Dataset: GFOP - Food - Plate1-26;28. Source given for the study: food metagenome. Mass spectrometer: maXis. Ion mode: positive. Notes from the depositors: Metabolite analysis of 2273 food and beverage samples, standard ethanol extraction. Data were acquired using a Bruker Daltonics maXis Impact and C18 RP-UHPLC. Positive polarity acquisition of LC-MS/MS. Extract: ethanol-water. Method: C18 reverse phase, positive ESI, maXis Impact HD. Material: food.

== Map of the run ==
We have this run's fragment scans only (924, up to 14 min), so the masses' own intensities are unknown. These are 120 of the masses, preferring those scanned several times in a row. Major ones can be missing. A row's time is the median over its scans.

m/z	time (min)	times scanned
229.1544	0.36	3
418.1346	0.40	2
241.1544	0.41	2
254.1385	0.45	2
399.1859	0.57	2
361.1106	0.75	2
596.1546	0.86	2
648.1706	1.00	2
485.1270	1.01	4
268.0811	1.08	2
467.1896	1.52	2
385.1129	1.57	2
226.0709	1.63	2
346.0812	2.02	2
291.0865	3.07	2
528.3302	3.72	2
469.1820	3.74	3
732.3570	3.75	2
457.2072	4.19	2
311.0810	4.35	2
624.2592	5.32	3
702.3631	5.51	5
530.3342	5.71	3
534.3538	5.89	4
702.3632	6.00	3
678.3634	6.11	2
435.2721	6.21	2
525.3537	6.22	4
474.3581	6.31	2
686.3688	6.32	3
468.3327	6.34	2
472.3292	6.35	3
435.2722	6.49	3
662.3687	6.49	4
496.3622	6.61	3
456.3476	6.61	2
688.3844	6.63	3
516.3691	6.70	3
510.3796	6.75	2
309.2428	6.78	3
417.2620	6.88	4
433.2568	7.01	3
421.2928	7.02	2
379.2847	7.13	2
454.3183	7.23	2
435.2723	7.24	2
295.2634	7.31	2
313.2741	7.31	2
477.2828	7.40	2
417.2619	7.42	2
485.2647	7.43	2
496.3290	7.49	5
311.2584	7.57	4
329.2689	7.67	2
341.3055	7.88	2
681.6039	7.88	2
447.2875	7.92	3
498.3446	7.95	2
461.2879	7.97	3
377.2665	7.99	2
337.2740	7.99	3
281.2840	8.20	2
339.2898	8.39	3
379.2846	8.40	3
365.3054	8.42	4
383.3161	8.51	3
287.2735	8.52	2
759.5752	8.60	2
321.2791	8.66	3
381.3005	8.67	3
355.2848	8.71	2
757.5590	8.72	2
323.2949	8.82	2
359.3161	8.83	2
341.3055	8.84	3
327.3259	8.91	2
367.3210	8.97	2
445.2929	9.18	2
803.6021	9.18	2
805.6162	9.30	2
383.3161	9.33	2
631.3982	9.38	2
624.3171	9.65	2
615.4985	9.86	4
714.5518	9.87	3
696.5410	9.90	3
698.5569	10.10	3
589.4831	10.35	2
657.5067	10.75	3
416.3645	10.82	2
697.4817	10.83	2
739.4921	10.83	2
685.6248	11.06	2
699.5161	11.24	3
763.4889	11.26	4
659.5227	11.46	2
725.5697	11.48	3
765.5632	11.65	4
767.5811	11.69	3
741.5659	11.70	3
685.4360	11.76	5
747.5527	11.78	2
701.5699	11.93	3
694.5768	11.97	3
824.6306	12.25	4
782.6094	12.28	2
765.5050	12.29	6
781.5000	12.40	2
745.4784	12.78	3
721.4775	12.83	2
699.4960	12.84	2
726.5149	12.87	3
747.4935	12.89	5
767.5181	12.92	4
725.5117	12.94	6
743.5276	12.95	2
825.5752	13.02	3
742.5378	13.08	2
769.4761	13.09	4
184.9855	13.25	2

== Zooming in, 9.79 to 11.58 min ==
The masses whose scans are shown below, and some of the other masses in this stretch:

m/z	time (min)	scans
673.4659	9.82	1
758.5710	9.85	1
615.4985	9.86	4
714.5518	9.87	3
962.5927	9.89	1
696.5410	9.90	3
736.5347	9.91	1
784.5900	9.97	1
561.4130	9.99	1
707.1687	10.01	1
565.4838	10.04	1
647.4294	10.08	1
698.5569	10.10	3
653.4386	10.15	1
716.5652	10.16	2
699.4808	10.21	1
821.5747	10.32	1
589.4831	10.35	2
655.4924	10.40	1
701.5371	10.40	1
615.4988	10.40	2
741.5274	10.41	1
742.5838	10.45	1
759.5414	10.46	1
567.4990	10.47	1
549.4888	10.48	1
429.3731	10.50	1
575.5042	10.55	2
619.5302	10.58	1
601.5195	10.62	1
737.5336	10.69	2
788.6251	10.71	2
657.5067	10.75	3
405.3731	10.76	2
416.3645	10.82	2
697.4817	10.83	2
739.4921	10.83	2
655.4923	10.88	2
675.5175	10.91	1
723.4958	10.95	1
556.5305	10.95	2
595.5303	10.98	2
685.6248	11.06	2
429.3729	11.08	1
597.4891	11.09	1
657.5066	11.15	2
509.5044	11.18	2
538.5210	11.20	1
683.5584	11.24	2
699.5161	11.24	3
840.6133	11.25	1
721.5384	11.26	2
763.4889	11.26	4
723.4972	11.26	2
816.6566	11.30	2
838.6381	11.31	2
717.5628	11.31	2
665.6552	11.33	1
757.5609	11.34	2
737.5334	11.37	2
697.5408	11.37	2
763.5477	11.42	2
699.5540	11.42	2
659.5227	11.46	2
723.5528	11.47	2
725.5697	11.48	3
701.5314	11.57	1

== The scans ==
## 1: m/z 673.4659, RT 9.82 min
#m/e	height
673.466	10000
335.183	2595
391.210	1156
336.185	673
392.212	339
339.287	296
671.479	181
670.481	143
Peaks explained: 391.210 C20H32NaO6+, 339.287 C19H40NaO3+, 335.183 C17H28NaO5+. Best ion formula, uncertain: C38H66NaO8+. (p = 0.61)

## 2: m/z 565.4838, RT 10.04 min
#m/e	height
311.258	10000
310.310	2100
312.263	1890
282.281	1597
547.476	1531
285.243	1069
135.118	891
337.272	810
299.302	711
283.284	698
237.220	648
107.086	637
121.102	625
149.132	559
Losses from the precursor: H2O to 547.476. Peaks explained: 311.258 C19H35O3+, 285.243 C17H33O3+, 149.132 C11H17+, 135.118 C10H15+, 121.102 C9H13+, 107.086 C8H11+. C35H65O5+; most likely C35H64O5 as [M+H]+. No structure assigned. (p = 0.94)

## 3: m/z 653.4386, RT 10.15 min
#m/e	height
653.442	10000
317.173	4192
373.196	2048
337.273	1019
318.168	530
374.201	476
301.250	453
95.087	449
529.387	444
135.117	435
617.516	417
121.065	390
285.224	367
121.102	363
Low-mass fragments fit 135.117 C10H15+, 121.065 C8H9O+. Formula: undetermined. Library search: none.

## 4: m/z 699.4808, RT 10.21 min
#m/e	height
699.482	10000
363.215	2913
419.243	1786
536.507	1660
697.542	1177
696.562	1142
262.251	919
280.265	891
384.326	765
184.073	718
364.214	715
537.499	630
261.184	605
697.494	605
Best ion formula, uncertain: C40H68NaO8+.

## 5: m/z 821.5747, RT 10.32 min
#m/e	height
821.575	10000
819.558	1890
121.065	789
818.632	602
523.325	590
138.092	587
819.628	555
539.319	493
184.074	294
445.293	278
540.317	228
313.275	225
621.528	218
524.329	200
Low-mass fragments fit 138.092 C8H12NO+, 121.065 C8H9O+. Formula: undetermined. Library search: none.

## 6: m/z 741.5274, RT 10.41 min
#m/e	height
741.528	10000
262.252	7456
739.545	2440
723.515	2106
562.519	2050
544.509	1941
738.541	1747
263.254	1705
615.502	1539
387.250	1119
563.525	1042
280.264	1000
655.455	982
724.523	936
Best ion formula, uncertain: C41H75NO8P+. What was isolated is the M+1 isotope of that ion.

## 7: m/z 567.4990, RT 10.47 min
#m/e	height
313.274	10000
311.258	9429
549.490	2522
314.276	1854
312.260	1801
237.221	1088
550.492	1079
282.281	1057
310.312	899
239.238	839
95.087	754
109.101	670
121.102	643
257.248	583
Losses from the precursor: H2O to 549.490. Assigned ions: 549.490 C35H65O4+, 313.274 C19H37O3+, 311.258 C19H35O3+, 237.221 C16H29O+. Best ion formula, uncertain: C35H67O5+.

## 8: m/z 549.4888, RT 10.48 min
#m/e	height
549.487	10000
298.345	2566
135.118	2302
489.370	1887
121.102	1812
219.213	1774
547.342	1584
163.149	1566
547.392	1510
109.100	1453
Assigned product ions: 135.118 C10H15+, 121.102 C9H13+. Best ion formula, uncertain: C35H65O4+.

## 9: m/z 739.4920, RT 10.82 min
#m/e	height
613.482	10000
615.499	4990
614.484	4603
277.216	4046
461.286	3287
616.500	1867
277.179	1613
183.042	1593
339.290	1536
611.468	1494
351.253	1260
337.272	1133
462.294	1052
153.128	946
Low-mass fragments fit 153.128 C10H17O+. Formula: undetermined. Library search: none.

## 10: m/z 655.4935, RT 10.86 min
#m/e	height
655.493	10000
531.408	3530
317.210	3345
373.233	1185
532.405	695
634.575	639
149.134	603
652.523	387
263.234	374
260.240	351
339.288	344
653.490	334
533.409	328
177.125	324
Best ion formula, uncertain: C39H68NaO6+. This scan alone may not settle the call.

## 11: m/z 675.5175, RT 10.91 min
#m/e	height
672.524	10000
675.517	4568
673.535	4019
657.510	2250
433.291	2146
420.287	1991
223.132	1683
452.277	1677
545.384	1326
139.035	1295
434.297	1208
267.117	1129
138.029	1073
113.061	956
Losses from the precursor: H2O to 657.510. Best ion formula, uncertain: C39H72NaO7+. This scan alone may not settle the call.

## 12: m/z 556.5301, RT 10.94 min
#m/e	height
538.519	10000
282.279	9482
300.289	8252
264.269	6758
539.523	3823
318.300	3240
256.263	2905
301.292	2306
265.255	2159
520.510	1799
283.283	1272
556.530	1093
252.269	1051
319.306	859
Losses from the precursor: H2O to 538.519, 2 H2O to 520.510. Fragments: 538.519 C34H68NO3+, 300.289 C18H38NO2+, 282.279 C18H36NO+. Likely the lipid Cer 34:0;O3 (C34H69NO4, [M+H]+). (p = 0.80)

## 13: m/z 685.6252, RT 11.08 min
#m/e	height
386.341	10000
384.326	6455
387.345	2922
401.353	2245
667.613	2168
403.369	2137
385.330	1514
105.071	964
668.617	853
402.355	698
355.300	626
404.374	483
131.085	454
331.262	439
Assigned ions: 386.341 C26H44NO+, 384.326 C26H42NO+. Best ion formula, uncertain: C44H81N2O3+. (p = 0.59).
Chance of each structure for C44H80N2O3 [M+H]+:
- CCCCCCCCCCCCCCCCCC(=O)NCc1cccc(CNC(=O)CCCCCCCCCCC(O)CCCCCC)c1 (0.26)
- something else (0.74)

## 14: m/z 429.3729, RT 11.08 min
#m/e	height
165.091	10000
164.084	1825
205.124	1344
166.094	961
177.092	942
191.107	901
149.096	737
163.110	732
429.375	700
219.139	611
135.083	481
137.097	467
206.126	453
C29H49O2+; most likely C29H48O2 as [M+H]+. No structure assigned. (p = 0.73)

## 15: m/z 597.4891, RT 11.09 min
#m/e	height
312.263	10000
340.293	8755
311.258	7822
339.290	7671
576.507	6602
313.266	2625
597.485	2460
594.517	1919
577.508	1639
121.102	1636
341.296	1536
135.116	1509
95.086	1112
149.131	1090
Best ion formula, uncertain: C39H65O4+. This scan alone may not settle the call.

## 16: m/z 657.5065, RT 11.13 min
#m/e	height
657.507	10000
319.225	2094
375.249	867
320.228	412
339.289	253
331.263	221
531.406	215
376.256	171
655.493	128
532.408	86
Fragment formulas: 531.406 C33H55O5+, 319.225 C18H32NaO3+. C39H70NaO6+; most likely C39H70O6 as [M+Na]+. No structure assigned. (p = 0.90)

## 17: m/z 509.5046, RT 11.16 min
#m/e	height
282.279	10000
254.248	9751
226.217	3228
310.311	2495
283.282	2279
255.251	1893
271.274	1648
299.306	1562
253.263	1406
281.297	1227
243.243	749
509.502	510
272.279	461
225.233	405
[M+H]+ of C32H64N2O2; a weak lead is N-[2-(tetradecanoylamino)ethyl]hexadecanamide, CCCCCCCCCCCCCCCC(=O)NCCNC(=O)CCCCCCCCCCCCC or something close to it. (p = 0.50) Likely class: Fatty Acyls.

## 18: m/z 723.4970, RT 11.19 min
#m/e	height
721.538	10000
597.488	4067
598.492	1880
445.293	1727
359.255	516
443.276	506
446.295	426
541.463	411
Assigned ions: 541.463 C36H61O3+, 445.293 C20H46O8P+, 443.276 C20H44O8P+. Best ion formula, uncertain: C41H72O8P+.

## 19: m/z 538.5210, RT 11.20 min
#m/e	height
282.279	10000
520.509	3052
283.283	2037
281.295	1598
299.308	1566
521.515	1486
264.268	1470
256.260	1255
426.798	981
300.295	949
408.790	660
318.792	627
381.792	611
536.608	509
A weak lead: Cer 34:1;O2, C34H67NO3, [M+H]+. (p = 0.62)

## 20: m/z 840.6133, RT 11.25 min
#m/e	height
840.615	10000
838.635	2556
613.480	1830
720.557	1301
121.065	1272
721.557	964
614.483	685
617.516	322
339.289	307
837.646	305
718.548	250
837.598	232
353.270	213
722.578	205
Best ion formula, uncertain: C45H87NNaO11+. Another ion of the same compound would help confirm this.

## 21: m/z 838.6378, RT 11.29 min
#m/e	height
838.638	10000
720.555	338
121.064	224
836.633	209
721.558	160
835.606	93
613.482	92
A weak lead: HexCer 40:1;O4, C46H89NO10, [M+Na]+. Another ion of the same compound would help confirm this. (p = 0.62)

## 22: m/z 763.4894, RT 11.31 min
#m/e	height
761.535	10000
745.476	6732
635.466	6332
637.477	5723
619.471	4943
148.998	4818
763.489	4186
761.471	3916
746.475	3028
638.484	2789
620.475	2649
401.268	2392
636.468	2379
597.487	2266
Formula: undetermined. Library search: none.

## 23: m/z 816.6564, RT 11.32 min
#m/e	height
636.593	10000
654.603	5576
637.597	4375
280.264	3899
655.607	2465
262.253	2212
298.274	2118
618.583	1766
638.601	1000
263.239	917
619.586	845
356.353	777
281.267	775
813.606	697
Appears at about the same time as scan 21, and the two masses fit one molecule, C46H89NO10, as [M+Na]+ there and [M+H]+ here. Losses from the precursor: C6H10O5 to 654.603, C6H12O6 to 636.593. Fragment formulas: 654.603 C40H80NO5+, 636.593 C40H78NO4+, 280.264 C18H34NO+, 262.253 C18H32N+. A weak lead: HexCer 40:1;O4, C46H89NO10, [M+H]+. (p = 0.67)

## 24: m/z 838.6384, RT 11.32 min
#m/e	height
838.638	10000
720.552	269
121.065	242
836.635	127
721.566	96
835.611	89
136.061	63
Assigned ions: 136.061 C4H10NO4+, 121.065 C8H9O+. A weak lead: HexCer 40:1;O4, C46H89NO10, [M+Na]+. (p = 0.64)

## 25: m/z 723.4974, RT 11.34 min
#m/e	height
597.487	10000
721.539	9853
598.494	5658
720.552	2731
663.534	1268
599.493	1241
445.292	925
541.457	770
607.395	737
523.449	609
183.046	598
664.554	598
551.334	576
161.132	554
Fragment formulas: 523.449 C29H64O5P+, 445.292 C20H46O8P+. Ion formula C41H72O8P+; adduct and structure open.

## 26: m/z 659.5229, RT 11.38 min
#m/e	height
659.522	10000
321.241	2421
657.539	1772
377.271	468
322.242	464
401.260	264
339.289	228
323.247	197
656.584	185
Ion formula C39H72NaO6+; adduct and structure open. This scan alone may not settle the call.

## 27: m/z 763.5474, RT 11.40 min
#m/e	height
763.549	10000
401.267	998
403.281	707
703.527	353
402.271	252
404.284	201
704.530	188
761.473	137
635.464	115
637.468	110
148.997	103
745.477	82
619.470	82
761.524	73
Losses from the precursor: C2H4O2 to 703.527. Assigned product ions: 703.527 C44H72NaO5+, 635.464 C39H64NaO5+, 403.281 C23H40NaO4+, 401.267 C23H38NaO4+. Best ion formula, uncertain: C46H76NaO7+. (p = 0.65)

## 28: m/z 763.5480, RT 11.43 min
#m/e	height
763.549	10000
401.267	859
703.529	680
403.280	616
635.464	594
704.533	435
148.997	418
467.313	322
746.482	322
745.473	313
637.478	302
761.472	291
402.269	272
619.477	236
Losses from the precursor: C2H4O2 to 703.529. Fragments: 635.464 C39H64NaO5+, 401.267 C23H38NaO4+. Best ion formula, uncertain: C46H76NaO7+.

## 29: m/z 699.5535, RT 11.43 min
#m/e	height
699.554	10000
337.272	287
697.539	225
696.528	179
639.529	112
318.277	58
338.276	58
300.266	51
Best ion formula, uncertain: C42H76NaO6+.

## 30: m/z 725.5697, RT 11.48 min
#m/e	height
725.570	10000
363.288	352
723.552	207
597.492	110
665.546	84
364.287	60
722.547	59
Assigned ions: 597.492 C39H65O4+, 363.288 C21H40NaO3+. Best ion formula, uncertain: C44H78NaO6+. (p = 0.51)

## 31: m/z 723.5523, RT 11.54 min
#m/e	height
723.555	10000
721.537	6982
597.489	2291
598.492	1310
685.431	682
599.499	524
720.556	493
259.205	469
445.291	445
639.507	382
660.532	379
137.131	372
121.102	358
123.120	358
Tentative formulas, best first: C41H75N2O8+ 0.33. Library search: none.

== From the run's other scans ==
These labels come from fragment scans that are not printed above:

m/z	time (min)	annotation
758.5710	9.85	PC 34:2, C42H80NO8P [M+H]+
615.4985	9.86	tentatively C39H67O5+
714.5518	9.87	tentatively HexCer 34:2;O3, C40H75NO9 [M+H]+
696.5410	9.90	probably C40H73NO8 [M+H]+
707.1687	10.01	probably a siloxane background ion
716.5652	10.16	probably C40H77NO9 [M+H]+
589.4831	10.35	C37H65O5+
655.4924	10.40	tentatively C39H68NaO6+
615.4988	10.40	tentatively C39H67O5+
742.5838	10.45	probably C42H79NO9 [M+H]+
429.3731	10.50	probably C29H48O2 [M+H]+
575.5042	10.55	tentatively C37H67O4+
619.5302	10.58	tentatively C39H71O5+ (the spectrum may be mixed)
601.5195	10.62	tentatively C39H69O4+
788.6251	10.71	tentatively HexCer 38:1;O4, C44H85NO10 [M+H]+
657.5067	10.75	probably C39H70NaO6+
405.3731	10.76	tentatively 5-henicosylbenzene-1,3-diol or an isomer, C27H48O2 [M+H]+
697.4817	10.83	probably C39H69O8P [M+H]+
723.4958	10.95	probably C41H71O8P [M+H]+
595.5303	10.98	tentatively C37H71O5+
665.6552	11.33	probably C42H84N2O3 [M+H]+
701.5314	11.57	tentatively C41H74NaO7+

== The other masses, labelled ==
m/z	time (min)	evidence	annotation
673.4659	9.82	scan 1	tentatively C38H66NaO8+
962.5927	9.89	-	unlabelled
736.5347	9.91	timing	probably [M+Na]+ of the molecule that gives 714.5518 (tentatively HexCer 34:2;O3)
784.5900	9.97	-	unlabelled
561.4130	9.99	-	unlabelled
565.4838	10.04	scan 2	probably C35H64O5 [M+H]+
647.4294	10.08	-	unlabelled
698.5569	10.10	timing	probably [M+H-H2O]+ of the molecule that gives 716.5652 (C40H77NO9)
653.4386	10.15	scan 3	unlabelled
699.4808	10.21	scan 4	tentatively C40H68NaO8+
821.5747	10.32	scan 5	unlabelled
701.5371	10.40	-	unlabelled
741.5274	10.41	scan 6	perhaps an isotope peak of C41H75NO8P+
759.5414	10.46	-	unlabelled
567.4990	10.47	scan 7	tentatively C35H67O5+
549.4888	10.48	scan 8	tentatively C35H65O4+
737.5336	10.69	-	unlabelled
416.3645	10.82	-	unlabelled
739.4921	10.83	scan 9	unlabelled
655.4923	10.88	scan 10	tentatively C39H68NaO6+
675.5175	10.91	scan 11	tentatively C39H72NaO7+
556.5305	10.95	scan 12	likely Cer 34:0;O3, C34H69NO4 [M+H]+
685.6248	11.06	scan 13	tentatively C44H81N2O3+
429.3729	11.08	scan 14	probably C29H48O2 [M+H]+
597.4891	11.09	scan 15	tentatively C39H65O4+
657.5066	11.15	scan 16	probably C39H70O6 [M+Na]+
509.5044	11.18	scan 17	tentatively N-[2-(tetradecanoylamino)ethyl]hexadecanamide or an isomer, C32H64N2O2 [M+H]+, usually a lab contaminant
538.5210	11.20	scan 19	tentatively Cer 34:1;O2, C34H67NO3 [M+H]+
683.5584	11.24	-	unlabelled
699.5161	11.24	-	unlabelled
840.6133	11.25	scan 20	tentatively C45H87NNaO11+
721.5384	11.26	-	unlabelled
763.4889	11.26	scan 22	unlabelled
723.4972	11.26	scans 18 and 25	tentatively C41H72O8P+
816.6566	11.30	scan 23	tentatively HexCer 40:1;O4, C46H89NO10 [M+H]+
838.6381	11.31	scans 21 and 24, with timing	probably [M+Na]+ of the molecule that gives 816.6566 (tentatively HexCer 40:1;O4)
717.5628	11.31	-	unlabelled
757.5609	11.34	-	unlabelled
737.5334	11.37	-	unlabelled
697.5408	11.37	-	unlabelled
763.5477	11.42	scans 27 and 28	tentatively C46H76NaO7+
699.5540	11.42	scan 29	tentatively C42H76NaO6+
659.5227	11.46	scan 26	probably C39H72NaO6+
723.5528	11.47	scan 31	unlabelled
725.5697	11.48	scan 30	tentatively C44H78NaO6+

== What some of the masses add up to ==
- At 9.87 min, 2 masses probably come from one molecule, tentatively HexCer 34:2;O3 (C40H75NO9): 714.5518 [M+H]+ and 736.5347 [M+Na]+.
- At 10.16 min, 2 masses probably come from one molecule, C40H77NO9: 716.5652 [M+H]+ and 698.5569 [M+H-H2O]+.
- At 11.30 min, 2 masses probably come from one molecule, tentatively HexCer 40:1;O4 (C46H89NO10): 816.6566 [M+H]+ and 838.6381 [M+Na]+.